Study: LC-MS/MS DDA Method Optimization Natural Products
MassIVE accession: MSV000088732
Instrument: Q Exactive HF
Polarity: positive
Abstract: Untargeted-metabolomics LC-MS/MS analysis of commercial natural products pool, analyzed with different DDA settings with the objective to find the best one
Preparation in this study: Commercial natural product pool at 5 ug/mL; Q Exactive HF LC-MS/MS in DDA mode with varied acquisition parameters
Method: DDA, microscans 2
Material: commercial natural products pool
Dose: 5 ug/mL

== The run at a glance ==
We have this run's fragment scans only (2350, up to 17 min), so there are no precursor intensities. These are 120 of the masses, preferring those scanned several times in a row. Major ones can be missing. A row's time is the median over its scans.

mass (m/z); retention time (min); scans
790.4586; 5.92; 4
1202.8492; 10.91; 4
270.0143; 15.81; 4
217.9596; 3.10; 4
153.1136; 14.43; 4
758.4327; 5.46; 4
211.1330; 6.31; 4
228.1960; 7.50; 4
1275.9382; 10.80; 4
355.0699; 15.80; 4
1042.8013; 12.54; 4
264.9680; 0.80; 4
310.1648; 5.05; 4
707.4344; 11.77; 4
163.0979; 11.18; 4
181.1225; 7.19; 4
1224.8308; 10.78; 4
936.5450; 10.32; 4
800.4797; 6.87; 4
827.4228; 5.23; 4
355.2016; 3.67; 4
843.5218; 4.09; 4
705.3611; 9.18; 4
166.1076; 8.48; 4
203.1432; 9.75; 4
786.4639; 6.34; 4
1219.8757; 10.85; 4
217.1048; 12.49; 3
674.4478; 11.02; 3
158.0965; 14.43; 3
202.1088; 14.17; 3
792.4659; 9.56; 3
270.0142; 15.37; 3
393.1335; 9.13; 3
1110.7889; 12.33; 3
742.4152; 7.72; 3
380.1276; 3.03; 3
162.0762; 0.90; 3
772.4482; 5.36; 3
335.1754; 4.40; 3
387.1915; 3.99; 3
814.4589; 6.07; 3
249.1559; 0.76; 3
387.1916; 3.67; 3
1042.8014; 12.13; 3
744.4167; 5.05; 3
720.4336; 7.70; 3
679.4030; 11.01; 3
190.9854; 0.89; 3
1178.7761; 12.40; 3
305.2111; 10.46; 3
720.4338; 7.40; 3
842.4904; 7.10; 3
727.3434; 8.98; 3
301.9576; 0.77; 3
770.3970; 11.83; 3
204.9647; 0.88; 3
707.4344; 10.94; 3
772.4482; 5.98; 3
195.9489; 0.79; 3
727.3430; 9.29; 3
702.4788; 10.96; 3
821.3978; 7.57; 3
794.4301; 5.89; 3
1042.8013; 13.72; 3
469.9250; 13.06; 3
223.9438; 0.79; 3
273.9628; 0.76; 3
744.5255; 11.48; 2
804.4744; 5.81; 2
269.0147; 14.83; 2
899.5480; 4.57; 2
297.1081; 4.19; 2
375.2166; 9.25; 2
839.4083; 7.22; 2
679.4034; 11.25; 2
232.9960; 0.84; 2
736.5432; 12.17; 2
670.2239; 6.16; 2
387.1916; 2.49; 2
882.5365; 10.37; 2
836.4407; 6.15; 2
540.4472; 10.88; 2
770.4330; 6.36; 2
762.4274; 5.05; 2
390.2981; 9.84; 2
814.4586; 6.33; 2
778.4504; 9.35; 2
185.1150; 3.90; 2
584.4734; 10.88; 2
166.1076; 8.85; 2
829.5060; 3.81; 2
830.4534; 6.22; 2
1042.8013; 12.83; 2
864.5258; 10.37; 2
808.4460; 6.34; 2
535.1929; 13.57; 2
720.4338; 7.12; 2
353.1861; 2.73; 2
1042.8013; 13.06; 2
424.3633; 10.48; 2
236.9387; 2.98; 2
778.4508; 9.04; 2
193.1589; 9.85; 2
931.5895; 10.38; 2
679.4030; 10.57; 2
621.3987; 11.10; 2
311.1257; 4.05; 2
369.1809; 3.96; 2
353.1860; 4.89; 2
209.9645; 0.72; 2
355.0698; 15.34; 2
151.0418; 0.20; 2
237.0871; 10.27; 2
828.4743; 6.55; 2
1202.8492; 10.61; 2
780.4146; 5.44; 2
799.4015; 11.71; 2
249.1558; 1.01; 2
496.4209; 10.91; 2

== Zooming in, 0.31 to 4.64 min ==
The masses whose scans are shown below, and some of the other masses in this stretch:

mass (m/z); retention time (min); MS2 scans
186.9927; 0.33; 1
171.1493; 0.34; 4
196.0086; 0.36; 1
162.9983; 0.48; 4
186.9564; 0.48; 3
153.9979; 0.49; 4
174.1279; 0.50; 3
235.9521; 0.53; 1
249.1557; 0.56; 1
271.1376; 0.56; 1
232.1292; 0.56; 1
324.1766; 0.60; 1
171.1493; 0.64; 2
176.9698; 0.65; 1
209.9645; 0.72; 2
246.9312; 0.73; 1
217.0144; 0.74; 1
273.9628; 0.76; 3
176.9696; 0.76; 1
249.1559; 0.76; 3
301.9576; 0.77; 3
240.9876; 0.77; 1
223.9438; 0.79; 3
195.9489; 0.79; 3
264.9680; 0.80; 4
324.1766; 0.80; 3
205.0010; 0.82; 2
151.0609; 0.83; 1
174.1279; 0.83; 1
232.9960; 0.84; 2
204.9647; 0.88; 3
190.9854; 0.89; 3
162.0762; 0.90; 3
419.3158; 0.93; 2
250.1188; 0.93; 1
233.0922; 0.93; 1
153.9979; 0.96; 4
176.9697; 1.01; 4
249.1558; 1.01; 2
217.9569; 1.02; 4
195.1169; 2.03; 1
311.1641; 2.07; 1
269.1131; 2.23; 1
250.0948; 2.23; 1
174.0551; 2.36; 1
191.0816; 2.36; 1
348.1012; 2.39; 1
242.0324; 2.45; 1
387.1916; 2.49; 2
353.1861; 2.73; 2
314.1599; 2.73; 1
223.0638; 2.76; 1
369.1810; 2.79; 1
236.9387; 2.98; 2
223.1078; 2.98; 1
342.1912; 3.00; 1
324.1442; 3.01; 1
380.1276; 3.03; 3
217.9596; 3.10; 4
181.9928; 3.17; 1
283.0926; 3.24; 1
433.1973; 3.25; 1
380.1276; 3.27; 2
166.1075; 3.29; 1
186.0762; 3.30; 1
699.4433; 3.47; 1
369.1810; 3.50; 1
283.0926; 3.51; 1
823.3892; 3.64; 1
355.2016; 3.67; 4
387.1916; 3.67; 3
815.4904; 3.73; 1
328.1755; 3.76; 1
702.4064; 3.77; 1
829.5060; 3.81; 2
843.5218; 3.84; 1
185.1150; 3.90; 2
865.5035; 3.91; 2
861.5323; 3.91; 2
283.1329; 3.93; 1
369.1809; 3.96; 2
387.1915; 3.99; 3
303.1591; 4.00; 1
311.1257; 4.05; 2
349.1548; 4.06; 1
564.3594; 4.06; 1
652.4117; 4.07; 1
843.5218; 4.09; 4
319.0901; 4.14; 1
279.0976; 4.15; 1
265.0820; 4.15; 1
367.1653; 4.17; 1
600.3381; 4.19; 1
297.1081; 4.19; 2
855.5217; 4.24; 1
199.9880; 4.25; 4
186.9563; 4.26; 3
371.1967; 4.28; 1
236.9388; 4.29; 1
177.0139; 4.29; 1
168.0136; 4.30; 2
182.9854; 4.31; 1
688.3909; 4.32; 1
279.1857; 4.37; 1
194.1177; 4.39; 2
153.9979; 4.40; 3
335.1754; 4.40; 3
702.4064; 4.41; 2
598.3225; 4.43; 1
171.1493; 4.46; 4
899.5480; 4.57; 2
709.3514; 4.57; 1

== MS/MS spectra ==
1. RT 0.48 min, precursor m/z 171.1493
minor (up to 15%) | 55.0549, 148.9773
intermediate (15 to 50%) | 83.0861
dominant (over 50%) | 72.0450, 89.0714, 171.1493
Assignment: Ion C9H19N2O+, likely [M+H]+ of C9H18N2O; structure open. Estimated probability 0.90.
Fragment ions:
- 55.0549 C4H7+
- 72.0450 C3H6NO+
- 83.0861 C6H11+
- 89.0714 C3H9N2O+
- 171.1493 precursor
Candidates for C9H18N2O [M+H]+, with the chance of each:
- 3-Cyclohexyl-1,1-dimethylurea, CN(C)C(=O)NC1CCCCC1 0.14
- none of these 0.86

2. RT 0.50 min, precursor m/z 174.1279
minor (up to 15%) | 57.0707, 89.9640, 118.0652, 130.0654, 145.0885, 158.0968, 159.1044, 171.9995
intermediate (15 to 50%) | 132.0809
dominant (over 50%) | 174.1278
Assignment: Ion C12H16N+, likely [M+H]+ of C12H15N; structure open. Estimated probability 0.79.
Fragment ions:
- 57.0707 C4H9+
- 118.0652 C8H8N+
- 130.0654 C9H8N+
- 132.0809 C9H10N+
- 145.0885 C10H11N+•
- 158.0968 C11H12N+
- 159.1044 C11H13N+•
- 174.1278 precursor
Candidates for C12H15N [M+H]+, with the chance of each:
- 2,2,4-Trimethyl-1,2-dihydroquinoline, CC1=CC(C)(C)Nc2ccccc21 0.34
- 3-tert-butyl-1H-indole, CC(C)(C)c1c[nH]c2ccccc12 0.06
- 2-tert-butyl-3H-indole, CC(C)(C)C1=Nc2ccccc2C1 0.04
- none of these 0.56

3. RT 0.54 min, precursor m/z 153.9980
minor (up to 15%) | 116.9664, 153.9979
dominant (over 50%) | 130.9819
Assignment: Reads as inorganic or metal-containing ion. Estimated probability 0.80.

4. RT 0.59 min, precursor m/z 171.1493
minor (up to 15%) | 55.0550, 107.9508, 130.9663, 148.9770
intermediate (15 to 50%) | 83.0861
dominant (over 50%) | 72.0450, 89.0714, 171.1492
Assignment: Ion C9H19N2O+, likely [M+H]+ of C9H18N2O; structure open. Estimated probability 0.90.
Fragment ions:
- 55.0550 C4H7+
- 72.0450 C3H6NO+
- 83.0861 C6H11+
- 89.0714 C3H9N2O+
- 171.1492 precursor
Candidates for C9H18N2O [M+H]+, with the chance of each:
- 3-Cyclohexyl-1,1-dimethylurea, CN(C)C(=O)NC1CCCCC1 0.14
- none of these 0.86

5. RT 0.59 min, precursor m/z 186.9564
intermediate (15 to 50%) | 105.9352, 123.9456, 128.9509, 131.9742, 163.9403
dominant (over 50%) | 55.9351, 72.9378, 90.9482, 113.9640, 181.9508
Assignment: Reads as inorganic or metal-containing ion. Estimated probability 0.80.

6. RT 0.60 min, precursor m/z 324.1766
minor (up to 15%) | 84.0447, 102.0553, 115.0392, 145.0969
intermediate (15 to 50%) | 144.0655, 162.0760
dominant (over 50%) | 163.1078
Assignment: Ion C12H26N3O7+, likely [M+H]+ of C12H25N3O7; structure open. Estimated probability 0.99. Class: Organooxygen compounds.
Fragment ions:
- 84.0447 C4H6NO+
- 102.0553 C4H8NO2+
- 115.0392 C5H7O3+
- 144.0655 C6H10NO3+
- 145.0969 C6H13N2O2+
- 162.0760 C6H12NO4+
- 163.1078 C6H15N2O3+
Candidates for C12H25N3O7 [M+H]+, with the chance of each:
- 4-O-(6-Amino-6-deoxy-glucopyranosyl)-2-deoxy-streptamine, NCC1OC(OC2C(N)CC(N)C(O)C2O)C(O)C(O)C1O 0.27
- Paromamine, NC1CC(N)C(OC2OC(CO)C(O)C(O)C2N)C(O)C1O 0.21
- Tobramycin, fragment AB or degraded, NC1CC(N)C(OC2OC(CO)C(O)C(N)C2O)C(O)C1O 0.10
- none of these 0.42

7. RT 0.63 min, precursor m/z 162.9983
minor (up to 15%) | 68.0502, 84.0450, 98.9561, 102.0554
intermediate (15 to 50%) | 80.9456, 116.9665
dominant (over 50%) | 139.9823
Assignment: Reads as inorganic or metal-containing ion. Estimated probability 0.80.

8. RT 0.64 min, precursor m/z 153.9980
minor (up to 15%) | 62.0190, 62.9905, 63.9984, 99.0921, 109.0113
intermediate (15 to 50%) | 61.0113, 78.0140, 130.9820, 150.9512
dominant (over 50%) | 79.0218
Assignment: Reads as inorganic or metal-containing ion. This scan alone may not settle the call. Estimated probability 0.78.

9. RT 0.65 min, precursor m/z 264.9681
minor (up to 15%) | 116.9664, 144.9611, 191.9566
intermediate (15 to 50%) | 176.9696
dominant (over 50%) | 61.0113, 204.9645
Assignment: Reads as inorganic or metal-containing ion. Estimated probability 0.80.

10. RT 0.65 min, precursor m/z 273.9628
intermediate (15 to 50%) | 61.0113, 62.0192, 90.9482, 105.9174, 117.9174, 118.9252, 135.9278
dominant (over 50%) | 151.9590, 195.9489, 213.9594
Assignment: Reads as inorganic or metal-containing ion. Estimated probability 0.80.

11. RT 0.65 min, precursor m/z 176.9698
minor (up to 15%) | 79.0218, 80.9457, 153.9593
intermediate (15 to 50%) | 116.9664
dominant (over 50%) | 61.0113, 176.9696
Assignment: Reads as inorganic or metal-containing ion. Estimated probability 0.80.

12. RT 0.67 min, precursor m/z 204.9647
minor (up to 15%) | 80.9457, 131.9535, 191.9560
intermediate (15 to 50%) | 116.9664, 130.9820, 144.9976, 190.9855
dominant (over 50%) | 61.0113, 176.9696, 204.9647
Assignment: Reads as inorganic or metal-containing ion. Estimated probability 0.80.

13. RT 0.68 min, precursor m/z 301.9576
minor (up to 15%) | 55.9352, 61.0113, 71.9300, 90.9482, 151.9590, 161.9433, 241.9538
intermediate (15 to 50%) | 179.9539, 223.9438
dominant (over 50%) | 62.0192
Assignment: Reads as inorganic or metal-containing ion. Estimated probability 0.80.

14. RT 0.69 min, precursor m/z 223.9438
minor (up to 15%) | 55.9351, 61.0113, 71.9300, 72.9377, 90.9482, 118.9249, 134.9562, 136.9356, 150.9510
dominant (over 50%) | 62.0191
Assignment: Reads as inorganic or metal-containing ion. Estimated probability 0.80.

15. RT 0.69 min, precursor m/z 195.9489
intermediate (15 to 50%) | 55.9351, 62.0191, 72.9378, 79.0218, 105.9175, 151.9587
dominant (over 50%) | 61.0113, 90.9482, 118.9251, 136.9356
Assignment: Reads as inorganic or metal-containing ion. Estimated probability 0.80.

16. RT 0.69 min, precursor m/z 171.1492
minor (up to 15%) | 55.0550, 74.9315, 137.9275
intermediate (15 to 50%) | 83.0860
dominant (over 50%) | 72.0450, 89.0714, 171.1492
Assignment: Ion C9H19N2O+, likely [M+H]+ of C9H18N2O; structure open. Estimated probability 0.89.
Fragment ions:
- 55.0550 C4H7+
- 72.0450 C3H6NO+
- 83.0860 C6H11+
- 89.0714 C3H9N2O+
- 171.1492 precursor
Candidates for C9H18N2O [M+H]+, with the chance of each:
- 3-Cyclohexyl-1,1-dimethylurea, CN(C)C(=O)NC1CCCCC1 0.14
- none of these 0.86

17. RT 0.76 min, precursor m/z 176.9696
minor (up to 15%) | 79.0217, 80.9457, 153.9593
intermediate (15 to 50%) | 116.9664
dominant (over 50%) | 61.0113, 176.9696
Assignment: Reads as inorganic or metal-containing ion. Estimated probability 0.80.

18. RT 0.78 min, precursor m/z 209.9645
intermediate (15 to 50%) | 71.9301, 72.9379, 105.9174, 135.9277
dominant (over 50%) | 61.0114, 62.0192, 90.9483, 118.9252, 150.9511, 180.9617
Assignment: Reads as inorganic or metal-containing ion. Estimated probability 0.80.

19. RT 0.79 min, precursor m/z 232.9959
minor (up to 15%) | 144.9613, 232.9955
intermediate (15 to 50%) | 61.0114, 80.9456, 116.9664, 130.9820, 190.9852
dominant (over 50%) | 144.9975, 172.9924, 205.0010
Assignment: Reads as inorganic or metal-containing ion. This scan alone may not settle the call. Estimated probability 0.78.

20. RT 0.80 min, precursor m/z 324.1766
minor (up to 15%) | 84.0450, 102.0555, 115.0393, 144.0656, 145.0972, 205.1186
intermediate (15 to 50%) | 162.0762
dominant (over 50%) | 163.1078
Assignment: Ion C12H26N3O7+, likely [M+H]+ of C12H25N3O7; structure open. Estimated probability 0.99. Class: Organooxygen compounds.
Fragment ions:
- 84.0450 C4H6NO+
- 102.0555 C4H8NO2+
- 115.0393 C5H7O3+
- 144.0656 C6H10NO3+
- 145.0972 C6H13N2O2+
- 162.0762 C6H12NO4+
- 163.1078 C6H15N2O3+
- 205.1186 C8H17N2O4+
Candidates for C12H25N3O7 [M+H]+, with the chance of each:
- 4-O-(6-Amino-6-deoxy-glucopyranosyl)-2-deoxy-streptamine, NCC1OC(OC2C(N)CC(N)C(O)C2O)C(O)C(O)C1O 0.27
- Paromamine, NC1CC(N)C(OC2OC(CO)C(O)C(O)C2N)C(O)C1O 0.21
- Tobramycin, fragment AB or degraded, NC1CC(N)C(OC2OC(CO)C(O)C(N)C2O)C(O)C1O 0.10
- none of these 0.42

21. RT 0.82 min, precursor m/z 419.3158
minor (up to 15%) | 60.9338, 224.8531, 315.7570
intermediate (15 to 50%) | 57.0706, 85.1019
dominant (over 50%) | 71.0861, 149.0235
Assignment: Ion C26H43O4+, likely [M+H]+ of C26H42O4; structure open. Estimated probability 0.97. Class: Benzene and substituted derivatives.
Fragment ions:
- 57.0706 C4H9+
- 71.0861 C5H11+
- 85.1019 C6H13+
- 149.0235 C8H5O3+

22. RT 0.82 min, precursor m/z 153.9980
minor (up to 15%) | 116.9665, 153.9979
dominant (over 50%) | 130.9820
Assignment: Reads as inorganic or metal-containing ion. Estimated probability 0.80.

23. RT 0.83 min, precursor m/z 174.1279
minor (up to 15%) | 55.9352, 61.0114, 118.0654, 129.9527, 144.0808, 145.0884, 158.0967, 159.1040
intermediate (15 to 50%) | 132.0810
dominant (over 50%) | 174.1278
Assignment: Likely 2,2,4-Trimethyl-1,2-dihydroquinoline, CC1=CC(C)(C)Nc2ccccc21 or a close isomer (C12H15N, [M+H]+). Estimated probability 0.71. Class: Quinolines and derivatives.
Fragment ions:
- 118.0654 C8H8N+
- 132.0810 C9H10N+
- 144.0808 C10H10N+
- 145.0884 C10H11N+•
- 158.0967 C11H12N+
- 159.1040 C11H13N+•
- 174.1278 precursor
Candidates for C12H15N [M+H]+, with the chance of each:
- 2,2,4-Trimethyl-1,2-dihydroquinoline, CC1=CC(C)(C)Nc2ccccc21 0.42
- none of these 0.58

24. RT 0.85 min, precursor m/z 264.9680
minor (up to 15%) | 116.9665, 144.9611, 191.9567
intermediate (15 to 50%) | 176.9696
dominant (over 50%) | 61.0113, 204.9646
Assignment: Reads as inorganic or metal-containing ion. Estimated probability 0.80.

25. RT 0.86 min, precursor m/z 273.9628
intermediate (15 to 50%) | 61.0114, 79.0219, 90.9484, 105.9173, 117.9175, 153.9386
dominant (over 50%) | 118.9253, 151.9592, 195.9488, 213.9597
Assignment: Reads as inorganic or metal-containing ion. Estimated probability 0.80.

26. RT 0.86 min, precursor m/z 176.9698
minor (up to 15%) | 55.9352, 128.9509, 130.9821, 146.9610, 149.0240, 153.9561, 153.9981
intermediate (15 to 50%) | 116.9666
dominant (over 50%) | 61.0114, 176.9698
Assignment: Reads as inorganic or metal-containing ion. Estimated probability 0.80.

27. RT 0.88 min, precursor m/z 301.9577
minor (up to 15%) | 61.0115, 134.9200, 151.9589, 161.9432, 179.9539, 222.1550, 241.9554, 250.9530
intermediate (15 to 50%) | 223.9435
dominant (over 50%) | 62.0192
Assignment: Reads as inorganic or metal-containing ion. Estimated probability 0.80.

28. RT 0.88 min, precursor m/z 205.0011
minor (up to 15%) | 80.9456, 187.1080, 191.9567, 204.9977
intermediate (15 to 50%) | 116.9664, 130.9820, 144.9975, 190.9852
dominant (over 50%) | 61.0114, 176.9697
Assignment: Reads as inorganic or metal-containing ion. Estimated probability 0.80.

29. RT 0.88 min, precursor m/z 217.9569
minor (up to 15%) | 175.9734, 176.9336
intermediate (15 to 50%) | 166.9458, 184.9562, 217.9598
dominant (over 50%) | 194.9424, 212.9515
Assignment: Reads as inorganic or metal-containing ion. Estimated probability 0.80.

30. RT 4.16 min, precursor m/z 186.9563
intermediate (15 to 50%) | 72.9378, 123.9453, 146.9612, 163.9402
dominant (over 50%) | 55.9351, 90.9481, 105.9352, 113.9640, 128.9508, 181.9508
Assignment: Reads as inorganic or metal-containing ion. Estimated probability 0.80.

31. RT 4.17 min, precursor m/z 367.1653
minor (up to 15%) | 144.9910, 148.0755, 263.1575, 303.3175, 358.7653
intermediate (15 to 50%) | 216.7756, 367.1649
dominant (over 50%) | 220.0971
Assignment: Ion C21H23N2O4+, likely [M+H]+ of C21H22N2O4; structure open. Estimated probability 0.80.
Fragment ions:
- 148.0755 C9H10NO+
- 220.0971 C12H14NO3+
- 367.1649 precursor
Candidates, with the chance of each:
- COc1c2c(cc3c1C(CC(=O)CC(O)c1ccccn1)N(C)CC3)OCO2 as [M+H-H2O]+ 0.09
- COc1ccc2c(ccn2C2c3c(cc4c(c3OC)OCO4)CCN2C)c1 as [M+H]+ 0.04
- none of these 0.87

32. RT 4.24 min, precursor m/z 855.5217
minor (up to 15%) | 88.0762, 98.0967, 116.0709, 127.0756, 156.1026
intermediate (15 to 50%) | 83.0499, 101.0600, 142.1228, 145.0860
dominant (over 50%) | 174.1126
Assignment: Tentatively C=COC1C(O)CC(=O)OC(C)CC=CC=CC(OC2CCC(N(C)C)C(C)O2)C(C)CC(CC=O)C1OC1OC(C)C(OC2CC(C)(O)C(O)C(C)O2)C(N(C)C)C1O or a related isomer (C44H74N2O14, [M+H]+). Estimated probability 0.53. Class: Organooxygen compounds.
Fragment ions:
- 83.0499 C5H7O+
- 88.0762 C4H10NO+
- 98.0967 C6H12N+
- 101.0600 C5H9O2+
- 116.0709 C5H10NO2+
- 127.0756 C7H11O2+
- 142.1228 C8H16NO+
- 145.0860 C7H13O3+
- 156.1026 C8H14NO2+
- 174.1126 C8H16NO3+
Candidates for C44H74N2O14 [M+H]+, with the chance of each:
- C=COC1C(O)CC(=O)OC(C)CC=CC=CC(OC2CCC(N(C)C)C(C)O2)C(C)CC(CC=O)C1OC1OC(C)C(OC2CC(C)(O)C(O)C(C)O2)C(N(C)C)C1O 0.35
- 17-Methylenespiramycin, C=C(C=O)C1CC(C)C(OC2CCC(N(C)C)C(C)O2)C=CC=CCC(C)OC(=O)CC(O)C(OC)C1OC1OC(C)C(OC2CC(C)(O)C(O)C(C)O2)C(N(C)C)C1O 0.29
- CC(=O)OC1CC(=O)OC(C)CC=CC=CC(OC2CCC(N(C)C)C(C)O2)C(C)CC(CC=O)C(OC2OC(C)C(OC3CC(C)(O)C(O)C(C)O3)C(N(C)C)C2O)C1 0.03
- none of these 0.33

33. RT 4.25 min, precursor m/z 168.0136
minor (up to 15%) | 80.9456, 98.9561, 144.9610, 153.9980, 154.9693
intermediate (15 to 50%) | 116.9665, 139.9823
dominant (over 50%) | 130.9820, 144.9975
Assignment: Reads as inorganic or metal-containing ion. Estimated probability 0.80.

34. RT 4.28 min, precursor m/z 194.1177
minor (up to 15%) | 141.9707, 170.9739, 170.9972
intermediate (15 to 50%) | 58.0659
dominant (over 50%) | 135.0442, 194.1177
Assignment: Tentatively (4-carboxyphenyl)methyl-trimethylazanium, C[N+](C)(C)Cc1ccc(C(=O)O)cc1 (C11H16NO2, [M]+). Estimated probability 0.56.
Fragment ions:
- 58.0659 C3H8N+
- 135.0442 C8H7O2+
- 194.1177 precursor
Candidates for C11H16NO2 [M]+, with the chance of each:
- (4-carboxyphenyl)methyl-trimethylazanium, C[N+](C)(C)Cc1ccc(C(=O)O)cc1 0.56
- (3-carboxyphenyl)methyl-trimethylazanium, C[N+](C)(C)Cc1cccc(C(=O)O)c1 0.06
- none of these 0.38

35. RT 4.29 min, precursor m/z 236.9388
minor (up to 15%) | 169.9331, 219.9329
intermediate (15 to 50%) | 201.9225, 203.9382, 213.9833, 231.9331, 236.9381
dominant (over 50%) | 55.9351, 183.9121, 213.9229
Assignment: Reads as inorganic or metal-containing ion. Estimated probability 0.80.

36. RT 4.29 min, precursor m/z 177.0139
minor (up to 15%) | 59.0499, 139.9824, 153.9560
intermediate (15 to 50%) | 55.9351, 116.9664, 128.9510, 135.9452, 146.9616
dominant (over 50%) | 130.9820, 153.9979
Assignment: Reads as inorganic or metal-containing ion. Estimated probability 0.80.

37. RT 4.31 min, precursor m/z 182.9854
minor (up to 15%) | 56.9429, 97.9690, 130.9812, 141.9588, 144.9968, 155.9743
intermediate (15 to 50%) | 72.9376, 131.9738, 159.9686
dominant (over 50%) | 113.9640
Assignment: Reads as inorganic or metal-containing ion. Estimated probability 0.80.

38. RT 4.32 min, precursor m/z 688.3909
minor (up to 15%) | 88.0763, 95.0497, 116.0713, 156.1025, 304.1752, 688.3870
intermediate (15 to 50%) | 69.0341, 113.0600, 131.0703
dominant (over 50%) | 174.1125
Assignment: Ion C34H58NO13+, likely [M+H]+ of C34H57NO13; structure open. Estimated probability 0.74. Class: Organooxygen compounds.
Fragment ions:
- 69.0341 C4H5O+
- 88.0763 C4H10NO+
- 95.0497 C6H7O+
- 113.0600 C6H9O2+
- 116.0713 C5H10NO2+
- 131.0703 C6H11O3+
- 156.1025 C8H14NO2+
- 174.1125 C8H16NO3+
- 304.1752 C14H26NO6+
- 688.3870 precursor

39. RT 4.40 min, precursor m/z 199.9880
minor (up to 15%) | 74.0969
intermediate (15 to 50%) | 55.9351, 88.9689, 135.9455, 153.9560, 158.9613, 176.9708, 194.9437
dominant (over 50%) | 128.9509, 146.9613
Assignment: Reads as inorganic or metal-containing ion. Estimated probability 0.80.

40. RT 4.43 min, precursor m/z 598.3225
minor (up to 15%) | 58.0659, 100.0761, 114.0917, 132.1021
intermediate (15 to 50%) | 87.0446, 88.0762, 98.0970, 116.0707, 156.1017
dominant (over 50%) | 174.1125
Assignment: Tentatively COC1C(OC(C)=O)CC(=O)OC(C)CC=CC=CC(=O)C(C)CC(CC=O)C1OC1OC(C)C(O)C(N(C)C)C1O or a related isomer (C30H47NO11, [M+H]+). Estimated probability 0.52. Class: Organooxygen compounds.
Fragment ions:
- 58.0659 C3H8N+
- 87.0446 C4H7O2+
- 88.0762 C4H10NO+
- 98.0970 C6H12N+
- 100.0761 C5H10NO+
- 114.0917 C6H12NO+
- 116.0707 C5H10NO2+
- 132.1021 C6H14NO2+
- 156.1017 C8H14NO2+
- 174.1125 C8H16NO3+
Candidates for C30H47NO11 [M+H]+, with the chance of each:
- COC1C(OC(C)=O)CC(=O)OC(C)CC=CC=CC(=O)C(C)CC(CC=O)C1OC1OC(C)C(O)C(N(C)C)C1O 0.41
- none of these 0.59

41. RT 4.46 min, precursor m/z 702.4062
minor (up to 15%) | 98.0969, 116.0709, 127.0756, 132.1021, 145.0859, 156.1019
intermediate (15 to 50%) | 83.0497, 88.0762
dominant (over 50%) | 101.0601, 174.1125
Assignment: Likely Turimycin, COC1C(O)CC(=O)OC(C)CC=CC=CC(O)C(C)CC(CC=O)C1OC1OC(C)C(OC2CC(C)(O)C(O)C(C)O2)C(N(C)C)C1O (C35H59NO13, [M+H]+). Estimated probability 0.78. Class: Organooxygen compounds.
Fragment ions:
- 83.0497 C5H7O+
- 88.0762 C4H10NO+
- 98.0969 C6H12N+
- 101.0601 C5H9O2+
- 116.0709 C5H10NO2+
- 127.0756 C7H11O2+
- 132.1021 C6H14NO2+
- 145.0859 C7H13O3+ (piece *C1CC(C)(O)C(O)C(C)O1)
- 156.1019 C8H14NO2+
- 174.1125 C8H16NO3+
Candidates for C35H59NO13 [M+H]+, with the chance of each:
- Turimycin, COC1C(O)CC(=O)OC(C)CC=CC=CC(O)C(C)CC(CC=O)C1OC1OC(C)C(OC2CC(C)(O)C(O)C(C)O2)C(N(C)C)C1O 0.78
- none of these 0.22

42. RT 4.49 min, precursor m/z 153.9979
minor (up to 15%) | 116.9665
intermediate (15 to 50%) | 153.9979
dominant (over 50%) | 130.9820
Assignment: Reads as inorganic or metal-containing ion. Estimated probability 0.80.

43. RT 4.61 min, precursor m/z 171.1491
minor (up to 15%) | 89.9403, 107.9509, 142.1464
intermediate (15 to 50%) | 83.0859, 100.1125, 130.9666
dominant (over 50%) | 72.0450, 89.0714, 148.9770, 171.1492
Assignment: Ion C9H19N2O+, likely [M+H]+ of C9H18N2O; structure open. Estimated probability 0.87.
Fragment ions:
- 72.0450 C3H6NO+
- 83.0859 C6H11+
- 89.0714 C3H9N2O+
- 100.1125 C6H14N+
- 171.1492 precursor
Candidates for C9H18N2O [M+H]+, with the chance of each:
- 3-Cyclohexyl-1,1-dimethylurea, CN(C)C(=O)NC1CCCCC1 0.48
- none of these 0.52

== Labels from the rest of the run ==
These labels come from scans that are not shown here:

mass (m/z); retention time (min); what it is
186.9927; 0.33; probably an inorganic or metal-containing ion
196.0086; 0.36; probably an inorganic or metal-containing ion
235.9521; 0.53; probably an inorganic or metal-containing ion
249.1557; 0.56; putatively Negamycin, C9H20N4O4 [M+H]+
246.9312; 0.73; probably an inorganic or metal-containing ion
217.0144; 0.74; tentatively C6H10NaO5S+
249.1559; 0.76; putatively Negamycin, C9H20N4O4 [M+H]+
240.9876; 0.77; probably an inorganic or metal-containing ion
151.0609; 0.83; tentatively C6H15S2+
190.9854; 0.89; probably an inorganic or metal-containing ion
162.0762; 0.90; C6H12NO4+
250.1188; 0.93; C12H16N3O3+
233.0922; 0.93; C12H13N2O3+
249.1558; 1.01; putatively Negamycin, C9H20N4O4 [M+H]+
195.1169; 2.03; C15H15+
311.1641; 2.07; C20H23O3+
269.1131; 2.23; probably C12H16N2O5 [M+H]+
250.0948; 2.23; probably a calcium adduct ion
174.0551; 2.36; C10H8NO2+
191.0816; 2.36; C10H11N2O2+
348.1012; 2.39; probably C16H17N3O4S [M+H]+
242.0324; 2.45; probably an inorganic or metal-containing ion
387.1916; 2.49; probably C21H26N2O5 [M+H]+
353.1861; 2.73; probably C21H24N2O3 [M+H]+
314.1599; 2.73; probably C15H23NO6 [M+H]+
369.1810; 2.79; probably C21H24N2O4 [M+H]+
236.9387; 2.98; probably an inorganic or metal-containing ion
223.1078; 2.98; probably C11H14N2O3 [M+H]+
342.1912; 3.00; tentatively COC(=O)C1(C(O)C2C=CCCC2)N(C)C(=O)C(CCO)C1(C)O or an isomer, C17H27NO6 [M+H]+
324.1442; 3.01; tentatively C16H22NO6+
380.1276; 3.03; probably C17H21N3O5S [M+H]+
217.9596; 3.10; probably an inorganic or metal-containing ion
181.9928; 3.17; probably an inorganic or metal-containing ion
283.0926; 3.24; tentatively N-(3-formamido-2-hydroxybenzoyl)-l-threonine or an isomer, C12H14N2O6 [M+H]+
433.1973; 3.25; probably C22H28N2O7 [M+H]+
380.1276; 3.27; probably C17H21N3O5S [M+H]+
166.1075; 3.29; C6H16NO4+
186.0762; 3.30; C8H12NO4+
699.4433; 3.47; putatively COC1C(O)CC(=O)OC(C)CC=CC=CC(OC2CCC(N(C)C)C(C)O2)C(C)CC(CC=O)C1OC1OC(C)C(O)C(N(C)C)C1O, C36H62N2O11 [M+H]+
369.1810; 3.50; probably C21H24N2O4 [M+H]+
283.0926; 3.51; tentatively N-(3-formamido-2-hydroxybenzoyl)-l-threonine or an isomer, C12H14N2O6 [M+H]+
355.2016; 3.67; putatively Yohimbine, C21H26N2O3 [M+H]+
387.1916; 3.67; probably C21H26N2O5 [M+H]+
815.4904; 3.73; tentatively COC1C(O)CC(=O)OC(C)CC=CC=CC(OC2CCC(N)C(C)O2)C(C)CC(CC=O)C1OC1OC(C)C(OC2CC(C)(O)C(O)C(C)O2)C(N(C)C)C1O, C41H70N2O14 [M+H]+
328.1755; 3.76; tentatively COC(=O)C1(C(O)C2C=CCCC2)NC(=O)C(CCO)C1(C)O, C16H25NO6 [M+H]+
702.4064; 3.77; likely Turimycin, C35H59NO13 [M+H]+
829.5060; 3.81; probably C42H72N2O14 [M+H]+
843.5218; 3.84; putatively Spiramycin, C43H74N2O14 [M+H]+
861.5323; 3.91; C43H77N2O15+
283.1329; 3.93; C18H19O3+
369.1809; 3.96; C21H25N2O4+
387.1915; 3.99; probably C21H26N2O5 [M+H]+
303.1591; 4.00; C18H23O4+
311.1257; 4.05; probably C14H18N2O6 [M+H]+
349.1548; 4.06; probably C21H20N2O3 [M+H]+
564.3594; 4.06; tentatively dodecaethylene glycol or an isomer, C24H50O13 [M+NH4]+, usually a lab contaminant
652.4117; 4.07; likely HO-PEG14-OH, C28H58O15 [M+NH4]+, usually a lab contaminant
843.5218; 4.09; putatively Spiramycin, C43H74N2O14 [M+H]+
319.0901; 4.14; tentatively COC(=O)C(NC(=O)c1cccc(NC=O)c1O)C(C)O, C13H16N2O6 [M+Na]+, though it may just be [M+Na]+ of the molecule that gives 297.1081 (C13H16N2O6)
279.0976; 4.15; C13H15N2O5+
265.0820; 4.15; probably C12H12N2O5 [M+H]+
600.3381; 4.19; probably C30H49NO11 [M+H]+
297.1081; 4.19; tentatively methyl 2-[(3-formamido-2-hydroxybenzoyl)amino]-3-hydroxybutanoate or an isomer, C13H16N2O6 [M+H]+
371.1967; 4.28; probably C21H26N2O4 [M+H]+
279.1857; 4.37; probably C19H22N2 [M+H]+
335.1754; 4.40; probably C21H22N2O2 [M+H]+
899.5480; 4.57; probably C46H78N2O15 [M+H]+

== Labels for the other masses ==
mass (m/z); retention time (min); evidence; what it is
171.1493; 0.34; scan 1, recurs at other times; probably C9H18N2O [M+H]+ (perhaps background, or a peak's tail)
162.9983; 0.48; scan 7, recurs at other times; probably an inorganic or metal-containing ion (perhaps background, or a peak's tail)
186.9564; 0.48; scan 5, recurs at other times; probably an inorganic or metal-containing ion (perhaps background, or a peak's tail)
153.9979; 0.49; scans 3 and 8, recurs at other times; probably an inorganic or metal-containing ion (perhaps background, or a peak's tail)
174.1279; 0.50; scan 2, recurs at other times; probably C12H15N [M+H]+ (perhaps background, or a peak's tail)
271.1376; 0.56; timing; probably [M+Na]+ of the molecule that gives 249.1557 (putatively Negamycin)
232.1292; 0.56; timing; probably [M+H-NH3]+ of the molecule that gives 249.1557 (putatively Negamycin)
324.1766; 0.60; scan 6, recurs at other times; probably C12H25N3O7 [M+H]+ (perhaps background, or a peak's tail)
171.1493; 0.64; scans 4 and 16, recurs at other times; probably C9H18N2O [M+H]+ (perhaps background, or a peak's tail)
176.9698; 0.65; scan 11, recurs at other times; probably an inorganic or metal-containing ion (perhaps background, or a peak's tail)
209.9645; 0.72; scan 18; probably an inorganic or metal-containing ion
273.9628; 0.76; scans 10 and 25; probably an inorganic or metal-containing ion
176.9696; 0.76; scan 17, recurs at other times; probably an inorganic or metal-containing ion (perhaps background, or a peak's tail)
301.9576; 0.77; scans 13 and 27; probably an inorganic or metal-containing ion
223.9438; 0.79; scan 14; probably an inorganic or metal-containing ion
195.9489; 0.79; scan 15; probably an inorganic or metal-containing ion
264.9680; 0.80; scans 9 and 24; probably an inorganic or metal-containing ion
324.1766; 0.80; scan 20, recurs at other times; probably C12H25N3O7 [M+H]+ (perhaps background, or a peak's tail)
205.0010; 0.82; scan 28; probably an inorganic or metal-containing ion
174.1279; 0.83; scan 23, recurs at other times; likely 2,2,4-Trimethyl-1,2-dihydroquinoline or an isomer, C12H15N [M+H]+, usually a lab contaminant (perhaps background, or a peak's tail)
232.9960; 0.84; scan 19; probably an inorganic or metal-containing ion
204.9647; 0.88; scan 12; probably an inorganic or metal-containing ion
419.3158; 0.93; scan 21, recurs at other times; probably C26H42O4 [M+H]+ (perhaps background, or a peak's tail)
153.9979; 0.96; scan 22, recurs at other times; probably an inorganic or metal-containing ion (perhaps background, or a peak's tail)
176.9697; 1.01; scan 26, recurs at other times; probably an inorganic or metal-containing ion (perhaps background, or a peak's tail)
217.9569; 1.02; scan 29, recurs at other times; probably an inorganic or metal-containing ion (perhaps background, or a peak's tail)
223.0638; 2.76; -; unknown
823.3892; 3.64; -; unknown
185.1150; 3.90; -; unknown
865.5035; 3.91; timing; probably [M+Na]+ of the molecule that gives 843.5218 (putatively Spiramycin)
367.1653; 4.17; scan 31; probably C21H22N2O4 [M+H]+
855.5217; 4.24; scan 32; tentatively C=COC1C(O)CC(=O)OC(C)CC=CC=CC(OC2CCC(N(C)C)C(C)O2)C(C)CC(CC=O)C1OC1OC(C)C(OC2CC(C)(O)C(O)C(C)O2)C(N(C)C)C1O or an isomer, C44H74N2O14 [M+H]+
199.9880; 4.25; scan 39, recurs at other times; probably an inorganic or metal-containing ion (perhaps background, or a peak's tail)
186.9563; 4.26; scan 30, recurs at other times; probably an inorganic or metal-containing ion (perhaps background, or a peak's tail)
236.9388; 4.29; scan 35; probably an inorganic or metal-containing ion
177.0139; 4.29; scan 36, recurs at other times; probably an inorganic or metal-containing ion (perhaps background, or a peak's tail)
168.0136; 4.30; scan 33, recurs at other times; probably an inorganic or metal-containing ion (perhaps background, or a peak's tail)
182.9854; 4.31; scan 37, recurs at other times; probably an inorganic or metal-containing ion (perhaps background, or a peak's tail)
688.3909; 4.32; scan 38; probably C34H57NO13 [M+H]+
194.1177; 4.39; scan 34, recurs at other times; tentatively (4-carboxyphenyl)methyl-trimethylazanium, C11H16NO2 [M]+, usually a lab contaminant (perhaps background, or a peak's tail)
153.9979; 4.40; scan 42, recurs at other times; probably an inorganic or metal-containing ion (perhaps background, or a peak's tail)
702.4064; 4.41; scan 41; likely Turimycin, C35H59NO13 [M+H]+
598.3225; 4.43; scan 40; tentatively COC1C(OC(C)=O)CC(=O)OC(C)CC=CC=CC(=O)C(C)CC(CC=O)C1OC1OC(C)C(O)C(N(C)C)C1O or an isomer, C30H47NO11 [M+H]+
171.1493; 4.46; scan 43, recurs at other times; probably C9H18N2O [M+H]+ (perhaps background, or a peak's tail)
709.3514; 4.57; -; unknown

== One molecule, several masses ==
- At 0.56 min, 3 masses probably come from one molecule, putatively Negamycin (C9H20N4O4): 249.1557 [M+H]+, 271.1376 [M+Na]+ and 232.1292 [M+H-NH3]+.
- At 3.84 min, 2 masses probably come from one molecule, putatively Spiramycin (C43H74N2O14): 843.5218 [M+H]+ and 865.5035 [M+Na]+.